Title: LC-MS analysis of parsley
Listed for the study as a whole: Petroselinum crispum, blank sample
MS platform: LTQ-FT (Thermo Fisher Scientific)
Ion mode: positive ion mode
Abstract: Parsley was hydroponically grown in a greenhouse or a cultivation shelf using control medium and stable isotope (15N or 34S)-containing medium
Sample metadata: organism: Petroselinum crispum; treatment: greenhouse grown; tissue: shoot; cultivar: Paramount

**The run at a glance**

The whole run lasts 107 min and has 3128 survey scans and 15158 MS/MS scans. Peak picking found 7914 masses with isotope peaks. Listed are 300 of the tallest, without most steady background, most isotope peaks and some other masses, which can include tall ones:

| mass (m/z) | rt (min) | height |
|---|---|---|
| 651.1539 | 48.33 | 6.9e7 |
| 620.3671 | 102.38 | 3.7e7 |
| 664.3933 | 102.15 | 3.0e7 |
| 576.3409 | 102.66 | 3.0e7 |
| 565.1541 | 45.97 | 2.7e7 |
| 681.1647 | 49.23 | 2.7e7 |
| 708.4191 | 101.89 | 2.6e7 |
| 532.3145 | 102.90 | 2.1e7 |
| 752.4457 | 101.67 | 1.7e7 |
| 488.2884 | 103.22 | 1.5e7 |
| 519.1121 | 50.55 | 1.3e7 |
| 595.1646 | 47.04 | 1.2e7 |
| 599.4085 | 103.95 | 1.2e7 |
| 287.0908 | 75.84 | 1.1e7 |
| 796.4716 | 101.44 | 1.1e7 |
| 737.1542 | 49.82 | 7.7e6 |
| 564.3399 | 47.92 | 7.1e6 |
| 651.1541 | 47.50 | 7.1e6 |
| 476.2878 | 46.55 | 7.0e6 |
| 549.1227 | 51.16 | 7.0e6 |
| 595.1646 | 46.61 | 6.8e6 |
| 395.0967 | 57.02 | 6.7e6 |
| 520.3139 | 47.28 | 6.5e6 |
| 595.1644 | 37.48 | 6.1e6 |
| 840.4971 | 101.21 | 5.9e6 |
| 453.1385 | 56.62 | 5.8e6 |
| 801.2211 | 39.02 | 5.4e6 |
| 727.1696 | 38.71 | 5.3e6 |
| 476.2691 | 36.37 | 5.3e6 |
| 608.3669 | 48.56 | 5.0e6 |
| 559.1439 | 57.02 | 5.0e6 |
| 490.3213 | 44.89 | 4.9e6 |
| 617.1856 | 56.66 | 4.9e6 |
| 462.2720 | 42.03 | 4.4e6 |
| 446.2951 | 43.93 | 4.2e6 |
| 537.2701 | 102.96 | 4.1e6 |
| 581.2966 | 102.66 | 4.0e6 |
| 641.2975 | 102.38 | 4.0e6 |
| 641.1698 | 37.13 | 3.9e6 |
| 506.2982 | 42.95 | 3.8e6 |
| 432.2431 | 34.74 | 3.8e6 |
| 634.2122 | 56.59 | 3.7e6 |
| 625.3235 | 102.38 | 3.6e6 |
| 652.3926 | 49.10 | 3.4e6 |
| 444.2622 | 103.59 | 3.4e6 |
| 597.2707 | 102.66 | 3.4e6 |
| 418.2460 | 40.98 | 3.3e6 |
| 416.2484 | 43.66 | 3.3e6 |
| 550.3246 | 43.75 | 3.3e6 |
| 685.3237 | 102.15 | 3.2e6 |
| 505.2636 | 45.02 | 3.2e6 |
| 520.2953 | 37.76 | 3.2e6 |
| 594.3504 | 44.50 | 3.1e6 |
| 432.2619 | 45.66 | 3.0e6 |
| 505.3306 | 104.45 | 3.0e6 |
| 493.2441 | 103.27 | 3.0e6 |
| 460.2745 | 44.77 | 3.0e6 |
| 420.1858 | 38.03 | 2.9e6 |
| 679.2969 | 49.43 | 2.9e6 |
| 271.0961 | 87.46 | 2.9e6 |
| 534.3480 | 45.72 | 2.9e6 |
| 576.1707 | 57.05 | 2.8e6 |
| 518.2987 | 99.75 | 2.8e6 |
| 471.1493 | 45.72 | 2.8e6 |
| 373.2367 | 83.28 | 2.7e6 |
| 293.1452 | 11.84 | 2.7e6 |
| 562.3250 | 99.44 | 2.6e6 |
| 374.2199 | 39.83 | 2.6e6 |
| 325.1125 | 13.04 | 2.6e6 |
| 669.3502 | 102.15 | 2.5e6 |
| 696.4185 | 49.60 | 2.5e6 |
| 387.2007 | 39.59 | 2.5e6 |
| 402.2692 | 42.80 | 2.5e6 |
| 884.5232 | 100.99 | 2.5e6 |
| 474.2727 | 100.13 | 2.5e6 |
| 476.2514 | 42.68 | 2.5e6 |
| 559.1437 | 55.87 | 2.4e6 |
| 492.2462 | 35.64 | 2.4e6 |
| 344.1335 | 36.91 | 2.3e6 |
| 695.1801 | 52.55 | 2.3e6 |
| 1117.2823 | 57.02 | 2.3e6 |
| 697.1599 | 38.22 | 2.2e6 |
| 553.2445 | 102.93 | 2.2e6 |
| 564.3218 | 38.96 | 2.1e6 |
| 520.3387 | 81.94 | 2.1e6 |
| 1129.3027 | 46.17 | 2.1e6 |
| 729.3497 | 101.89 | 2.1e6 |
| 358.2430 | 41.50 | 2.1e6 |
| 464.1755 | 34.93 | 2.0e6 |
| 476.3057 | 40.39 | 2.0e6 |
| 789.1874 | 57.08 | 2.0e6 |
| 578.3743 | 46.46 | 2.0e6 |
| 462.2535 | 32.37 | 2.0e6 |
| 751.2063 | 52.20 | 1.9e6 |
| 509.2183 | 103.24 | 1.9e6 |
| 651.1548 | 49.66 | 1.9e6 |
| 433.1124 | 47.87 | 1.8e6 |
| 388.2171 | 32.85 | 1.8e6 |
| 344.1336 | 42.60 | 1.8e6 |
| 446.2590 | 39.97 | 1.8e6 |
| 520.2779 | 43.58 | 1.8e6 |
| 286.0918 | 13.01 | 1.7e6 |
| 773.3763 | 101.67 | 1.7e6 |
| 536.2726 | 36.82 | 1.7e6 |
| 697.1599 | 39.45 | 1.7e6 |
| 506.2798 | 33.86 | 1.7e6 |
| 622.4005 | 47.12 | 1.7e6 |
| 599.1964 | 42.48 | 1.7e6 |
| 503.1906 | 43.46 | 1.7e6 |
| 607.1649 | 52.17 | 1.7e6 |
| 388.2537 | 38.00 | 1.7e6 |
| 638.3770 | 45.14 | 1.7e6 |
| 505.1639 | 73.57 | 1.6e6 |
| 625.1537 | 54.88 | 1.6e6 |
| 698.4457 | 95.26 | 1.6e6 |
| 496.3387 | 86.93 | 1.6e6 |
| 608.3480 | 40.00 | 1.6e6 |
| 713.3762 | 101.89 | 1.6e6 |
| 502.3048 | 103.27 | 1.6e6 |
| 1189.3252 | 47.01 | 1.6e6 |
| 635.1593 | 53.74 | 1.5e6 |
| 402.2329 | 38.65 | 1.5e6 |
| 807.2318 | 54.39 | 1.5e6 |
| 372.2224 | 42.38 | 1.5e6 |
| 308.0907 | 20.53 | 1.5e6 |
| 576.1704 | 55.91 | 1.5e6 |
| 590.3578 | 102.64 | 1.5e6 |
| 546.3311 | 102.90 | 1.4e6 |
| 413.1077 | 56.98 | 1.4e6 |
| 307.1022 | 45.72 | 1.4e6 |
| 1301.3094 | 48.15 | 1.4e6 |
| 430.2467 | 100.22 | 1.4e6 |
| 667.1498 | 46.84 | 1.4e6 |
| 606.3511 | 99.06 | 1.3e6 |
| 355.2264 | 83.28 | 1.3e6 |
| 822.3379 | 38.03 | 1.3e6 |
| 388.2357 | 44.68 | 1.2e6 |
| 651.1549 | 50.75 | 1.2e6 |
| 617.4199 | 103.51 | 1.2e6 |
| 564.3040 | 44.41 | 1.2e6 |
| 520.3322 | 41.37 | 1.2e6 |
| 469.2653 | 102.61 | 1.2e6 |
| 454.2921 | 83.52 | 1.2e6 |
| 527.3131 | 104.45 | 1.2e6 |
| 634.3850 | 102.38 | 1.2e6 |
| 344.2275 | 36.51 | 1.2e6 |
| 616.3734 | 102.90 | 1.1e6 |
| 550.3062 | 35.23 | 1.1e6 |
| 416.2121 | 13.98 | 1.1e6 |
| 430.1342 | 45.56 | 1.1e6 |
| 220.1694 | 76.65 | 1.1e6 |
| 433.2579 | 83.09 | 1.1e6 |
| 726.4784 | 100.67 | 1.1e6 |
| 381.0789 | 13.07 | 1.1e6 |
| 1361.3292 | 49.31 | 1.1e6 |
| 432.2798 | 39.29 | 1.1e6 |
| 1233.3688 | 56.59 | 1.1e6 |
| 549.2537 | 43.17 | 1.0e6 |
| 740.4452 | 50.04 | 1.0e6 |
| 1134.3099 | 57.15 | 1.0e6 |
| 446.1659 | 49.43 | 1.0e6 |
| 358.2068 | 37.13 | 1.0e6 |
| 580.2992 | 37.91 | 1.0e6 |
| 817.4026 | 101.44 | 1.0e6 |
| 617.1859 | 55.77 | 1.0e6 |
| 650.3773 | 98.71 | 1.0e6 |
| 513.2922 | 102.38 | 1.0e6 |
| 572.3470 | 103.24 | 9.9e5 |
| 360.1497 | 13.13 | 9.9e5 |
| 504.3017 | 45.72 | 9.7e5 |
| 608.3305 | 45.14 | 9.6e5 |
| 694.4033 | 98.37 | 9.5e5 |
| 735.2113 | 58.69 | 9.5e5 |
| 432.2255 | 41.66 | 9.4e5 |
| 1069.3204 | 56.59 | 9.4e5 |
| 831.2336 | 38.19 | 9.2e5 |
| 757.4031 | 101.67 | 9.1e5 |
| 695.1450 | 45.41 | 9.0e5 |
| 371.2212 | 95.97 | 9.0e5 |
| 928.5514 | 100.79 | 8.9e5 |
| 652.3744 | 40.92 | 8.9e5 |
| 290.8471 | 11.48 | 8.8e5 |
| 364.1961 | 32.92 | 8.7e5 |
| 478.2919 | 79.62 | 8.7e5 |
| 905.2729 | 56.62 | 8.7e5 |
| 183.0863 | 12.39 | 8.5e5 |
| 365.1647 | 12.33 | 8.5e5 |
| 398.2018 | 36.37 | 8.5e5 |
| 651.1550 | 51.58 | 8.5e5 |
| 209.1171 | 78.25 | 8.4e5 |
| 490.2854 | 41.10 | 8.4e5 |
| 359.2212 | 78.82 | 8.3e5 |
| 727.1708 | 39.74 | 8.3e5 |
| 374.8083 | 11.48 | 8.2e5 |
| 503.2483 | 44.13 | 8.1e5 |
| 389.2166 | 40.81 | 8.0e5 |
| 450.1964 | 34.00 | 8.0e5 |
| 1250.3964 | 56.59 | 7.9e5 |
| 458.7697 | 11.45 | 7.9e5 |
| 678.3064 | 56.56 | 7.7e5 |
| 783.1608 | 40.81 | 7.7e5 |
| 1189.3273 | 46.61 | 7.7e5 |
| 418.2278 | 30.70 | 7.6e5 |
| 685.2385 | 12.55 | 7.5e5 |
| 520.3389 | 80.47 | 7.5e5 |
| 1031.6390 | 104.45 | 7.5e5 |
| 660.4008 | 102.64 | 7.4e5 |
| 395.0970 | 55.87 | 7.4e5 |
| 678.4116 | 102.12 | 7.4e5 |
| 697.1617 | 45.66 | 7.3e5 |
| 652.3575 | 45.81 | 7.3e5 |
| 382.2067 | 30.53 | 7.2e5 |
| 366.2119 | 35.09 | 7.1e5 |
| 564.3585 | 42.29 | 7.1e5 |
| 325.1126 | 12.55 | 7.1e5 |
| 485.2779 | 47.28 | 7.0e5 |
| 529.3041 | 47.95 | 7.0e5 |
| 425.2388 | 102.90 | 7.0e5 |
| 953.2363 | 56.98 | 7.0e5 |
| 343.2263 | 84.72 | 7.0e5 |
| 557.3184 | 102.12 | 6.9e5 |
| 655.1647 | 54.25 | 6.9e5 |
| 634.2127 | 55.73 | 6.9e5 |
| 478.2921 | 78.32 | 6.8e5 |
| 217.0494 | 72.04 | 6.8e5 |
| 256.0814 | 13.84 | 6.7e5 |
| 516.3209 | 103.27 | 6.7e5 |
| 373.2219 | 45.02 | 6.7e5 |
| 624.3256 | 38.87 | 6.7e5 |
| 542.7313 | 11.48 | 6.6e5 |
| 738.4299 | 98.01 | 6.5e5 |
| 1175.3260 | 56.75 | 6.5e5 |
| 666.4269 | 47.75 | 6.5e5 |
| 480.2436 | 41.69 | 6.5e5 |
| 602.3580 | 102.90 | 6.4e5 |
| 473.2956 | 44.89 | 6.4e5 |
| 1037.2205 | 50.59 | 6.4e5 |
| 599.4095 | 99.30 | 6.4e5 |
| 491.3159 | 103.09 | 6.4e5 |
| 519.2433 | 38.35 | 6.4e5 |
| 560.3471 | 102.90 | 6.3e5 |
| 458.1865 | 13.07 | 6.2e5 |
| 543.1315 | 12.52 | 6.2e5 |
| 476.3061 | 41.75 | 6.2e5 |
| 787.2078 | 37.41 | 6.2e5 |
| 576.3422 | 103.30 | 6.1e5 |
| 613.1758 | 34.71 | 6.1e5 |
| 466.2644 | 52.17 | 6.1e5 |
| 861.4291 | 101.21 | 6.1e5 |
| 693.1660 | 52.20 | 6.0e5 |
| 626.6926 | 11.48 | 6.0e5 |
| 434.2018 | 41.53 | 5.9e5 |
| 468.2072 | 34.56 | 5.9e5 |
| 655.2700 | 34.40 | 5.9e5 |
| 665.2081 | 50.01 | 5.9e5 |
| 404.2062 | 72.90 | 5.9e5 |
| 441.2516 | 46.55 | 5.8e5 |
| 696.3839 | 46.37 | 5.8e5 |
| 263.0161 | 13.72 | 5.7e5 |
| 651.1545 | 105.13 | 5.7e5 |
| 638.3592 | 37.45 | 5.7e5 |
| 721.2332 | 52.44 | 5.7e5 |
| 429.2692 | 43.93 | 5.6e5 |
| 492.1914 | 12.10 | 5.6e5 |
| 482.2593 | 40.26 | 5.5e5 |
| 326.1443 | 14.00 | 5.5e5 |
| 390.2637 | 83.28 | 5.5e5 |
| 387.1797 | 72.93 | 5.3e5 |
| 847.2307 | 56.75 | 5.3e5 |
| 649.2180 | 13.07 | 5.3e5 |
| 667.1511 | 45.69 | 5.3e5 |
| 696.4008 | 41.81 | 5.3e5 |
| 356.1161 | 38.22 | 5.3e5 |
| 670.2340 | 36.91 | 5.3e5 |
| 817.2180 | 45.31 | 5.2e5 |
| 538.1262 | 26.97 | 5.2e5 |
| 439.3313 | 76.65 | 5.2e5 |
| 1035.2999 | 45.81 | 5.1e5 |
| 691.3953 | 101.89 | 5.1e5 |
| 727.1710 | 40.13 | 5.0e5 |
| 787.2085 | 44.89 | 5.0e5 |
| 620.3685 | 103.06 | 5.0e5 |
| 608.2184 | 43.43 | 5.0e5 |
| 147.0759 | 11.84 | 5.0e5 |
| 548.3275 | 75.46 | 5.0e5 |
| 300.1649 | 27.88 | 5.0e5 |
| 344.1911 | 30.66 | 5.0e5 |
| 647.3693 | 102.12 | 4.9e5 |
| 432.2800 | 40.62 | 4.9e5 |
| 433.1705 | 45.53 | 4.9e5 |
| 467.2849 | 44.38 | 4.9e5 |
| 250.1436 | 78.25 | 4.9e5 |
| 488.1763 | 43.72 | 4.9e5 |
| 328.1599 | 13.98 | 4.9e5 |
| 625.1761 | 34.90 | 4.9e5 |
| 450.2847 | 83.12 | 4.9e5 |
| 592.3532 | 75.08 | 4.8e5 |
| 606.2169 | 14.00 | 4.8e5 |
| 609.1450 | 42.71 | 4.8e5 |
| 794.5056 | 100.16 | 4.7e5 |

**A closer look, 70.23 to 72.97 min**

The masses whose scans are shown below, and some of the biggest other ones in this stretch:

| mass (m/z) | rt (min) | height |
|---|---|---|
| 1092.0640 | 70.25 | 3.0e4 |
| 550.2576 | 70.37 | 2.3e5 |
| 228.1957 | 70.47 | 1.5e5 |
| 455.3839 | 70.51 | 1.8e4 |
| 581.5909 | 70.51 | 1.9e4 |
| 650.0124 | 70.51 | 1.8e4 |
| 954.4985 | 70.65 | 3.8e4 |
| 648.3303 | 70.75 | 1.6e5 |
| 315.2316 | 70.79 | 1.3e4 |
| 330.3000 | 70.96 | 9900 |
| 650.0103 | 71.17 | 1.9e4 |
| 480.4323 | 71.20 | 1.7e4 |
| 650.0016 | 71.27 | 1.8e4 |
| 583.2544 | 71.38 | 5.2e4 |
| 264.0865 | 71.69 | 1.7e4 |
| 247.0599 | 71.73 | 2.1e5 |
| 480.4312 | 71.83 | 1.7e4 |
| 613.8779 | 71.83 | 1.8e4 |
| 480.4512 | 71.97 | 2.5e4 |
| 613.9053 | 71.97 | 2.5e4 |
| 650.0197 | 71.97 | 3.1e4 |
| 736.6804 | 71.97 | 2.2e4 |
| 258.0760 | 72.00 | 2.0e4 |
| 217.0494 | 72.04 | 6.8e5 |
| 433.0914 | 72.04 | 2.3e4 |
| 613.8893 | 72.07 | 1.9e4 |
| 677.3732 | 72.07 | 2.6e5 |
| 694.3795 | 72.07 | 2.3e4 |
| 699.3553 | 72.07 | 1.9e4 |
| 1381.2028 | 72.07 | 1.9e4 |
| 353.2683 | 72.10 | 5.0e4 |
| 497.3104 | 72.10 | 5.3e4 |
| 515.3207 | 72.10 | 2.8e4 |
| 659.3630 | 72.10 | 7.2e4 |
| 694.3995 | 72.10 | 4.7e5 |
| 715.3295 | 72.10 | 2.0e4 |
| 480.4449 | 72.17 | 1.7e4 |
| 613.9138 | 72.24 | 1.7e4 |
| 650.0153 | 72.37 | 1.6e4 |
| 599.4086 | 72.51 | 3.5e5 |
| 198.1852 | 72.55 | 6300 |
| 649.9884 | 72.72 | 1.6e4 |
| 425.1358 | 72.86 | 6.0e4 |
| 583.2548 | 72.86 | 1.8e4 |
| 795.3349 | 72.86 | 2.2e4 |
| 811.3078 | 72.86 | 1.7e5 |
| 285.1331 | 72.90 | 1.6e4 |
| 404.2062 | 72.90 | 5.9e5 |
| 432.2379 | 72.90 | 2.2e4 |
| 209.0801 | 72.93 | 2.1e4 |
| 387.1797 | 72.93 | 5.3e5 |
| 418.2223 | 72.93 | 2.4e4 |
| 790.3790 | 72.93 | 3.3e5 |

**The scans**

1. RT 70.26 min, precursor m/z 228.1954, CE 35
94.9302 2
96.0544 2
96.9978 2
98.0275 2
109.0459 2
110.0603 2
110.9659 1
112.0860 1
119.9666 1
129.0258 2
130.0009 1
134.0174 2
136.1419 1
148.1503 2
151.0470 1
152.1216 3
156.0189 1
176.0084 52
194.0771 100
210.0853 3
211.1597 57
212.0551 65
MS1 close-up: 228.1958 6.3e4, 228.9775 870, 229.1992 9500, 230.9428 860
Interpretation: Ion formula probably C13H26NO2+. Much of the strong signal is not assigned to this ion.

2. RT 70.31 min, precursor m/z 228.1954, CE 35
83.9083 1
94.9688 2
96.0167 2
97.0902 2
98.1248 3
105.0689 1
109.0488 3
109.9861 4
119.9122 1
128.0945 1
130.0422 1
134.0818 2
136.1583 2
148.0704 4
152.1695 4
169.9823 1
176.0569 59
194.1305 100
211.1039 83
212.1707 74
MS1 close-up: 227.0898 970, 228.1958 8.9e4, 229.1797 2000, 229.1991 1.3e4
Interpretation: Ion formula probably C13H26NO2+. Much of the strong signal is not assigned to this ion.

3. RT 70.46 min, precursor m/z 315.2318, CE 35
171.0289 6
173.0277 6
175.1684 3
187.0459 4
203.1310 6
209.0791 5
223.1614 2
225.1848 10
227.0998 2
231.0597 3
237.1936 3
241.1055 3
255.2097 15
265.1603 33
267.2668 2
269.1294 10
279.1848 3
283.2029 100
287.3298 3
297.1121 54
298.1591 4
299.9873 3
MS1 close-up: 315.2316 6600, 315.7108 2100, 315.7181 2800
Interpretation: Ion formula probably C21H31O2+.

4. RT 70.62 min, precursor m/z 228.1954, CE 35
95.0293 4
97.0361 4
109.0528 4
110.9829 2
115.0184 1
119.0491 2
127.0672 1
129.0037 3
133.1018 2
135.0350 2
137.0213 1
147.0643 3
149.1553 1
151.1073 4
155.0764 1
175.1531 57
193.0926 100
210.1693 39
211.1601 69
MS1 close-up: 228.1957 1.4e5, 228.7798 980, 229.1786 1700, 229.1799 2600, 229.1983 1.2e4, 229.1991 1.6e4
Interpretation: Ion formula probably C13H26NO2+. This scan alone may not settle the call. Much of the strong signal is not assigned to this ion.

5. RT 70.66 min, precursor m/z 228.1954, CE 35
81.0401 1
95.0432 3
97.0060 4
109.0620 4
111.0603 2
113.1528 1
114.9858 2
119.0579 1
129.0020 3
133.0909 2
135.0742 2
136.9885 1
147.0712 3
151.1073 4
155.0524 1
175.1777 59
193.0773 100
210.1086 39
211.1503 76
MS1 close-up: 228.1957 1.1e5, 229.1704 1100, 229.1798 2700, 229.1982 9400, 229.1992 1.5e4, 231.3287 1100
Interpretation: Ion formula probably C13H26NO2+. Much of the strong signal is not assigned to this ion.

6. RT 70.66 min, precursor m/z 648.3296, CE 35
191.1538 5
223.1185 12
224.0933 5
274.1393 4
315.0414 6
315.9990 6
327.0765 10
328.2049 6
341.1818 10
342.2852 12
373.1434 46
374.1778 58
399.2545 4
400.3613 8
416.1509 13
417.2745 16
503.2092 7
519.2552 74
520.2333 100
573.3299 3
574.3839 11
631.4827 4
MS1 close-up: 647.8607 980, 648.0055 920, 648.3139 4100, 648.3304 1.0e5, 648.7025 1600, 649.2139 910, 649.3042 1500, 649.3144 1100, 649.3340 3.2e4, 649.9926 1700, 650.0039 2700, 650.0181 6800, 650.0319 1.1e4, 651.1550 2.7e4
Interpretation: No formula scored well. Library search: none.

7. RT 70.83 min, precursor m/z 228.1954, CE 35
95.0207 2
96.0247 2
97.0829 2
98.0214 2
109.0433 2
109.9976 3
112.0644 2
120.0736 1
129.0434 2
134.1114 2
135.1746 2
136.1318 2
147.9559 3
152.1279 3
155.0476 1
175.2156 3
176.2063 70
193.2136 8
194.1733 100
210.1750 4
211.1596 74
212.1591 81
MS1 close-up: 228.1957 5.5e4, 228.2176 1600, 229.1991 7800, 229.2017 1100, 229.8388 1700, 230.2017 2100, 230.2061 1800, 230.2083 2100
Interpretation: Ion formula probably C13H26NO2+. Much of the strong signal is not assigned to this ion.

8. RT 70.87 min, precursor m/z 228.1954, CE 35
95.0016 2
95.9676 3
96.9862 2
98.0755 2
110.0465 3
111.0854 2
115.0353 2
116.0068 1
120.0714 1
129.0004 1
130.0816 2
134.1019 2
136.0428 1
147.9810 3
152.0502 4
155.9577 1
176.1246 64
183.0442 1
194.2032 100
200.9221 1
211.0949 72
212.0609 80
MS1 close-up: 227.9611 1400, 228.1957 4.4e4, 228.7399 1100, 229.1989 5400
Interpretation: Ion formula probably C13H26NO2+. Much of the strong signal is not assigned to this ion.

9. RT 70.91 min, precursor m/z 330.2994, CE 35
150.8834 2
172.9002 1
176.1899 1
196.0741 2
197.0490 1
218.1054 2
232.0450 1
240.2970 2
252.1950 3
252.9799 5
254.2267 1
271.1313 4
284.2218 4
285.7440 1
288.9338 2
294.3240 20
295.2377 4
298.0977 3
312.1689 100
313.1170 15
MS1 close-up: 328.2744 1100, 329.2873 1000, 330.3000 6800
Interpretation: Ion formula probably C19H40NO3+. This scan alone may not settle the call. Much of the strong signal is not assigned to this ion.

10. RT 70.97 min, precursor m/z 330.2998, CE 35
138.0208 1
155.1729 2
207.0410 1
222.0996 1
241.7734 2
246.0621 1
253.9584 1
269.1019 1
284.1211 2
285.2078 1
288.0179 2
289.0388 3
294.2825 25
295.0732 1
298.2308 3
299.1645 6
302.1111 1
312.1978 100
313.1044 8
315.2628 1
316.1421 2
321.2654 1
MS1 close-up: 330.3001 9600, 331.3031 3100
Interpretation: Ion formula probably C19H40NO3+. This scan alone may not settle the call. Much of the strong signal is not assigned to this ion.

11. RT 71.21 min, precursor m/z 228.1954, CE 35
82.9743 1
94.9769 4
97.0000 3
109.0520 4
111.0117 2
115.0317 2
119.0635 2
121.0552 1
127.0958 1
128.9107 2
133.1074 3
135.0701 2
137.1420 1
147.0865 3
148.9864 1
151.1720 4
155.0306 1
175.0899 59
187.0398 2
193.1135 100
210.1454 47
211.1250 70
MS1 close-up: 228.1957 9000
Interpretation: Ion formula probably C13H26NO2+. This scan alone may not settle the call. Much of the strong signal is not assigned to this ion.

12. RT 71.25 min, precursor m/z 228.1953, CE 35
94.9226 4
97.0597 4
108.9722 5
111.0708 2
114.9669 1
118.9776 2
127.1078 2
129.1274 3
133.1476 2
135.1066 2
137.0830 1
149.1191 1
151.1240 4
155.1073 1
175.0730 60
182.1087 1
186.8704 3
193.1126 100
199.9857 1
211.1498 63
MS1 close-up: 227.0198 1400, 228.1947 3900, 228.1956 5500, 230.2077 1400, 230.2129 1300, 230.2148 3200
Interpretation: Ion formula probably C13H26NO2+. This scan alone may not settle the call. Much of the strong signal is not assigned to this ion.

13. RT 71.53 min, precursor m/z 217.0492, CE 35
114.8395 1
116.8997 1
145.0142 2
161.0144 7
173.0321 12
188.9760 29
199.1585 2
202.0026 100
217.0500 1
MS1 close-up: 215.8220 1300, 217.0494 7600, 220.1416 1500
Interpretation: Ion formula probably C12H9O4+. This scan alone may not settle the call. Much of the strong signal is not assigned to this ion.

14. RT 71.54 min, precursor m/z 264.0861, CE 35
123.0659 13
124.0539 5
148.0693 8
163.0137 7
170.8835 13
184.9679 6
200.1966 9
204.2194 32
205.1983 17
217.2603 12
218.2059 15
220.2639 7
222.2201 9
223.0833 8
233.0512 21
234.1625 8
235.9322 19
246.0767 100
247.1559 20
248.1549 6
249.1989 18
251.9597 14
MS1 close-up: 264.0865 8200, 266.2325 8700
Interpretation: Losses from the precursor: H2O to 246.0767, C2H8NO4P to 123.0659. No formula scored well. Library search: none.

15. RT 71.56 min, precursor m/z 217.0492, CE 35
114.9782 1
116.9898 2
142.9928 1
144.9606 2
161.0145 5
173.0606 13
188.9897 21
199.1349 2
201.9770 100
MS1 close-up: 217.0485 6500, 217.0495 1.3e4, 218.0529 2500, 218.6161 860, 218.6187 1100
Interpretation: Ion formula probably C12H9O4+. This scan alone may not settle the call. Much of the strong signal is not assigned to this ion.

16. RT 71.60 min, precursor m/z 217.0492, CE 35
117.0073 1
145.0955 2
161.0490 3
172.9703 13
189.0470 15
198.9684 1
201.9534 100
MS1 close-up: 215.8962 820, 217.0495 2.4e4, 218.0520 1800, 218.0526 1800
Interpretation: Ion formula probably C12H9O4+. This scan alone may not settle the call. Much of the strong signal is not assigned to this ion.

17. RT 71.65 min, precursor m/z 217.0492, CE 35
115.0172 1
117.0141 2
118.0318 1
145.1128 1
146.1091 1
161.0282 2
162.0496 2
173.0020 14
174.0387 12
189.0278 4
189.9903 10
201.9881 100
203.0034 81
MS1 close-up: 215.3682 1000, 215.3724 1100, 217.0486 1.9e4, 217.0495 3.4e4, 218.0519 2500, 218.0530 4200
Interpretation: Composition C12H9O4+; not identified further. This scan alone may not settle the call. Much of the strong signal is not assigned to this ion.

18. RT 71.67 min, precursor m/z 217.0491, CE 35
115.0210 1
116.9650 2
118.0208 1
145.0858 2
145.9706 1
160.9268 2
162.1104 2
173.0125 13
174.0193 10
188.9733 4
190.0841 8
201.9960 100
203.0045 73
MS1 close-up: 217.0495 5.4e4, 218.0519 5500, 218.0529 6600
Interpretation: Composition C12H9O4+; not identified further. This scan alone may not settle the call. Much of the strong signal is not assigned to this ion.

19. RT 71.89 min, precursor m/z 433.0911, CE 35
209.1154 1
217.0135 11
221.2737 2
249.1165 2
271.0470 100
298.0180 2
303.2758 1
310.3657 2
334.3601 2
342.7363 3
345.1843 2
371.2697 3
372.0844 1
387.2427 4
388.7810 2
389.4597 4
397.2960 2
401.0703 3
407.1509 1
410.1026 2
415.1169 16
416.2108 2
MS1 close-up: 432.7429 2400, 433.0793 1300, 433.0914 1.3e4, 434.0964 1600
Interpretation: Tentative formulas, best first: C19H18ClN4O6+ 0.09. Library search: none.

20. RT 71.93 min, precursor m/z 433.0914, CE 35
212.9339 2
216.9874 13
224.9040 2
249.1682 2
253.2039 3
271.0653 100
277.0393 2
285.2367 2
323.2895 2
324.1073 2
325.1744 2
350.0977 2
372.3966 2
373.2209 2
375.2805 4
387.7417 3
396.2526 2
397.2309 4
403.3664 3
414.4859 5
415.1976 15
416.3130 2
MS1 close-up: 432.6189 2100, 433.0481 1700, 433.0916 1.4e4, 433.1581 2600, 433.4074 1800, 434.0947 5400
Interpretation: Ion formula probably C24H17O8+. Much of the strong signal is not assigned to this ion.

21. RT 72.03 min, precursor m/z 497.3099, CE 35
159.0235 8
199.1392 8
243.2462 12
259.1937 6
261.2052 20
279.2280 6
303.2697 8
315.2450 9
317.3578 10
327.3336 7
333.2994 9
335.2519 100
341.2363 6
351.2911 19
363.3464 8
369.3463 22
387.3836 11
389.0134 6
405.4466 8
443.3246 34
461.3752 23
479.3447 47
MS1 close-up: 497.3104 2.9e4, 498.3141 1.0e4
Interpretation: Ion formula probably C27H45O8+. Much of the strong signal is not assigned to this ion.

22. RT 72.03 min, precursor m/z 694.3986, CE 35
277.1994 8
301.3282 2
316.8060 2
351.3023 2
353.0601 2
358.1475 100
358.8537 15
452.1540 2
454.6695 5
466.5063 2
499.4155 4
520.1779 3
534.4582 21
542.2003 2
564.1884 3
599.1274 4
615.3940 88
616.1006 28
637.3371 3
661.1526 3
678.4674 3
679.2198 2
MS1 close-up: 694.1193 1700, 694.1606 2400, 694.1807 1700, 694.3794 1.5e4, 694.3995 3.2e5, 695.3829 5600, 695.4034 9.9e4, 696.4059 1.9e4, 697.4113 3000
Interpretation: Tentative formulas, best first: C37H60NO9S+ 0.12. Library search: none.

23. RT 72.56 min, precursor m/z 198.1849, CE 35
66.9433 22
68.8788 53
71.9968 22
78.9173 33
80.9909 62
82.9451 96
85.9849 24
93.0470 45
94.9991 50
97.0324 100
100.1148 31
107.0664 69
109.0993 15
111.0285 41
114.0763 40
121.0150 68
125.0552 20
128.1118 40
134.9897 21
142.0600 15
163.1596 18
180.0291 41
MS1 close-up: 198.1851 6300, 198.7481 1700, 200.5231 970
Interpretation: Ion formula probably C12H24NO+. Much of the strong signal is not assigned to this ion.

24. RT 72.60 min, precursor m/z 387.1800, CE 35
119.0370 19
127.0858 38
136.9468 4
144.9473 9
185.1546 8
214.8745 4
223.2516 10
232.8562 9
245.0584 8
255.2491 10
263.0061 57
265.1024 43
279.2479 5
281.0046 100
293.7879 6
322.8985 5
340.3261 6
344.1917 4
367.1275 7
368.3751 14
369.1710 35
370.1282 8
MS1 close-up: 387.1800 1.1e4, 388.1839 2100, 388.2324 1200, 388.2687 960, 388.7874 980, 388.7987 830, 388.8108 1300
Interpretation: Ion formula probably C22H27O6+. Much of the strong signal is not assigned to this ion.

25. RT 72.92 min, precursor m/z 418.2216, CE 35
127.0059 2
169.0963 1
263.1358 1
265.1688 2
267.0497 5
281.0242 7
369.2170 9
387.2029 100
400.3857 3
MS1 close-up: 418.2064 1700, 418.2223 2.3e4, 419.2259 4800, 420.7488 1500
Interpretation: No formula scored well. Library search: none.

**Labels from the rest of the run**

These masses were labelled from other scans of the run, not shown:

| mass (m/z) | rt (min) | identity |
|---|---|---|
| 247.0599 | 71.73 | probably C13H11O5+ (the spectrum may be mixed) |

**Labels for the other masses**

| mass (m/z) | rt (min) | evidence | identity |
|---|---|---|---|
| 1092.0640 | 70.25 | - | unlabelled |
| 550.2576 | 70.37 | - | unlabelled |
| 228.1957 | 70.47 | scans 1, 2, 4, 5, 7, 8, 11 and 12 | tentatively C13H26NO2+ (the spectrum may be mixed) |
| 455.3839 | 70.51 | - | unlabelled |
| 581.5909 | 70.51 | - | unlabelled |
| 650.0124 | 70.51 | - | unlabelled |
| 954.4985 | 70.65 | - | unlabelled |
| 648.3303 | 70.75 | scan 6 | unlabelled |
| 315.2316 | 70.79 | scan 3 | tentatively C21H31O2+ |
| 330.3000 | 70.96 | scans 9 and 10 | tentatively C19H40NO3+ (the spectrum may be mixed) |
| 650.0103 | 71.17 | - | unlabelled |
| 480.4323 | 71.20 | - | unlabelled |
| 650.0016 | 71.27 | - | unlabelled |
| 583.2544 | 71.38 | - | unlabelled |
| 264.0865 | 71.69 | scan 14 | unlabelled |
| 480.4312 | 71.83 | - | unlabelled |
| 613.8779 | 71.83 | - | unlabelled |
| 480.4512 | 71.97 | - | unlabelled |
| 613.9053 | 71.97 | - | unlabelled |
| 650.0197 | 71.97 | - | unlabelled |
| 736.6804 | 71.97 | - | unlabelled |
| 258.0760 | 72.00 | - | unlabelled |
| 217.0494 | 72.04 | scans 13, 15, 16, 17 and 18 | tentatively C12H9O4+ (the spectrum may be mixed) |
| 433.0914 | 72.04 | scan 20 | tentatively C24H17O8+ (the spectrum may be mixed) |
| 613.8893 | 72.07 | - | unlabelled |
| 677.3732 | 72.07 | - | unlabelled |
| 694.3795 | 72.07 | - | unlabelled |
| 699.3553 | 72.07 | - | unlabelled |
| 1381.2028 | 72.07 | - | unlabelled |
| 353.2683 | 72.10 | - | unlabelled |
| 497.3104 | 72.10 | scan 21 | tentatively C27H45O8+ (the spectrum may be mixed) |
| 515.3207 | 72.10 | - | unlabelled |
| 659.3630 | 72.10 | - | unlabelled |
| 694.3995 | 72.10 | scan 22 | unlabelled |
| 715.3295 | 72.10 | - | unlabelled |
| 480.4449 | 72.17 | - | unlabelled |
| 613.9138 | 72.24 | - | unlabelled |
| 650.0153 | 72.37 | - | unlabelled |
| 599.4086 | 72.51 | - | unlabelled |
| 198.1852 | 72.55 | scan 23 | tentatively C12H24NO+ (the spectrum may be mixed) |
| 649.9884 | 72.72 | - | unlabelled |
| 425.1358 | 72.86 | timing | probably [M+K]+ of the molecule that gives 387.1797 (tentatively C22H26O6) |
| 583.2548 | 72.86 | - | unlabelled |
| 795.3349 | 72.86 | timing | probably [2M+Na]+ of the molecule that gives 387.1797 (tentatively C22H26O6) |
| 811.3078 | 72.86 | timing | probably [2M+K]+ of the molecule that gives 387.1797 (tentatively C22H26O6) |
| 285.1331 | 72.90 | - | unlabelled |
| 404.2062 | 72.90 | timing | probably [M+NH4]+ of the molecule that gives 387.1797 (tentatively C22H26O6) |
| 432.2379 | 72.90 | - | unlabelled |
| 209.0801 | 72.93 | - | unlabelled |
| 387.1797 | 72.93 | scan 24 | tentatively C22H27O6+ (the spectrum may be mixed), which with 404.2062, 425.1358, 795.3349, 790.3790 and 811.3078 fits [M+H]+ of C22H26O6 |
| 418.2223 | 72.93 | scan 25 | unlabelled |
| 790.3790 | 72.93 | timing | probably [2M+NH4]+ of the molecule that gives 387.1797 (tentatively C22H26O6) |

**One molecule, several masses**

- At 72.93 min, 6 masses probably come from one molecule, C22H26O6: 387.1797 [M+H]+, 404.2062 [M+NH4]+, 425.1358 [M+K]+, 795.3349 [2M+Na]+, 790.3790 [2M+NH4]+ and 811.3078 [2M+K]+.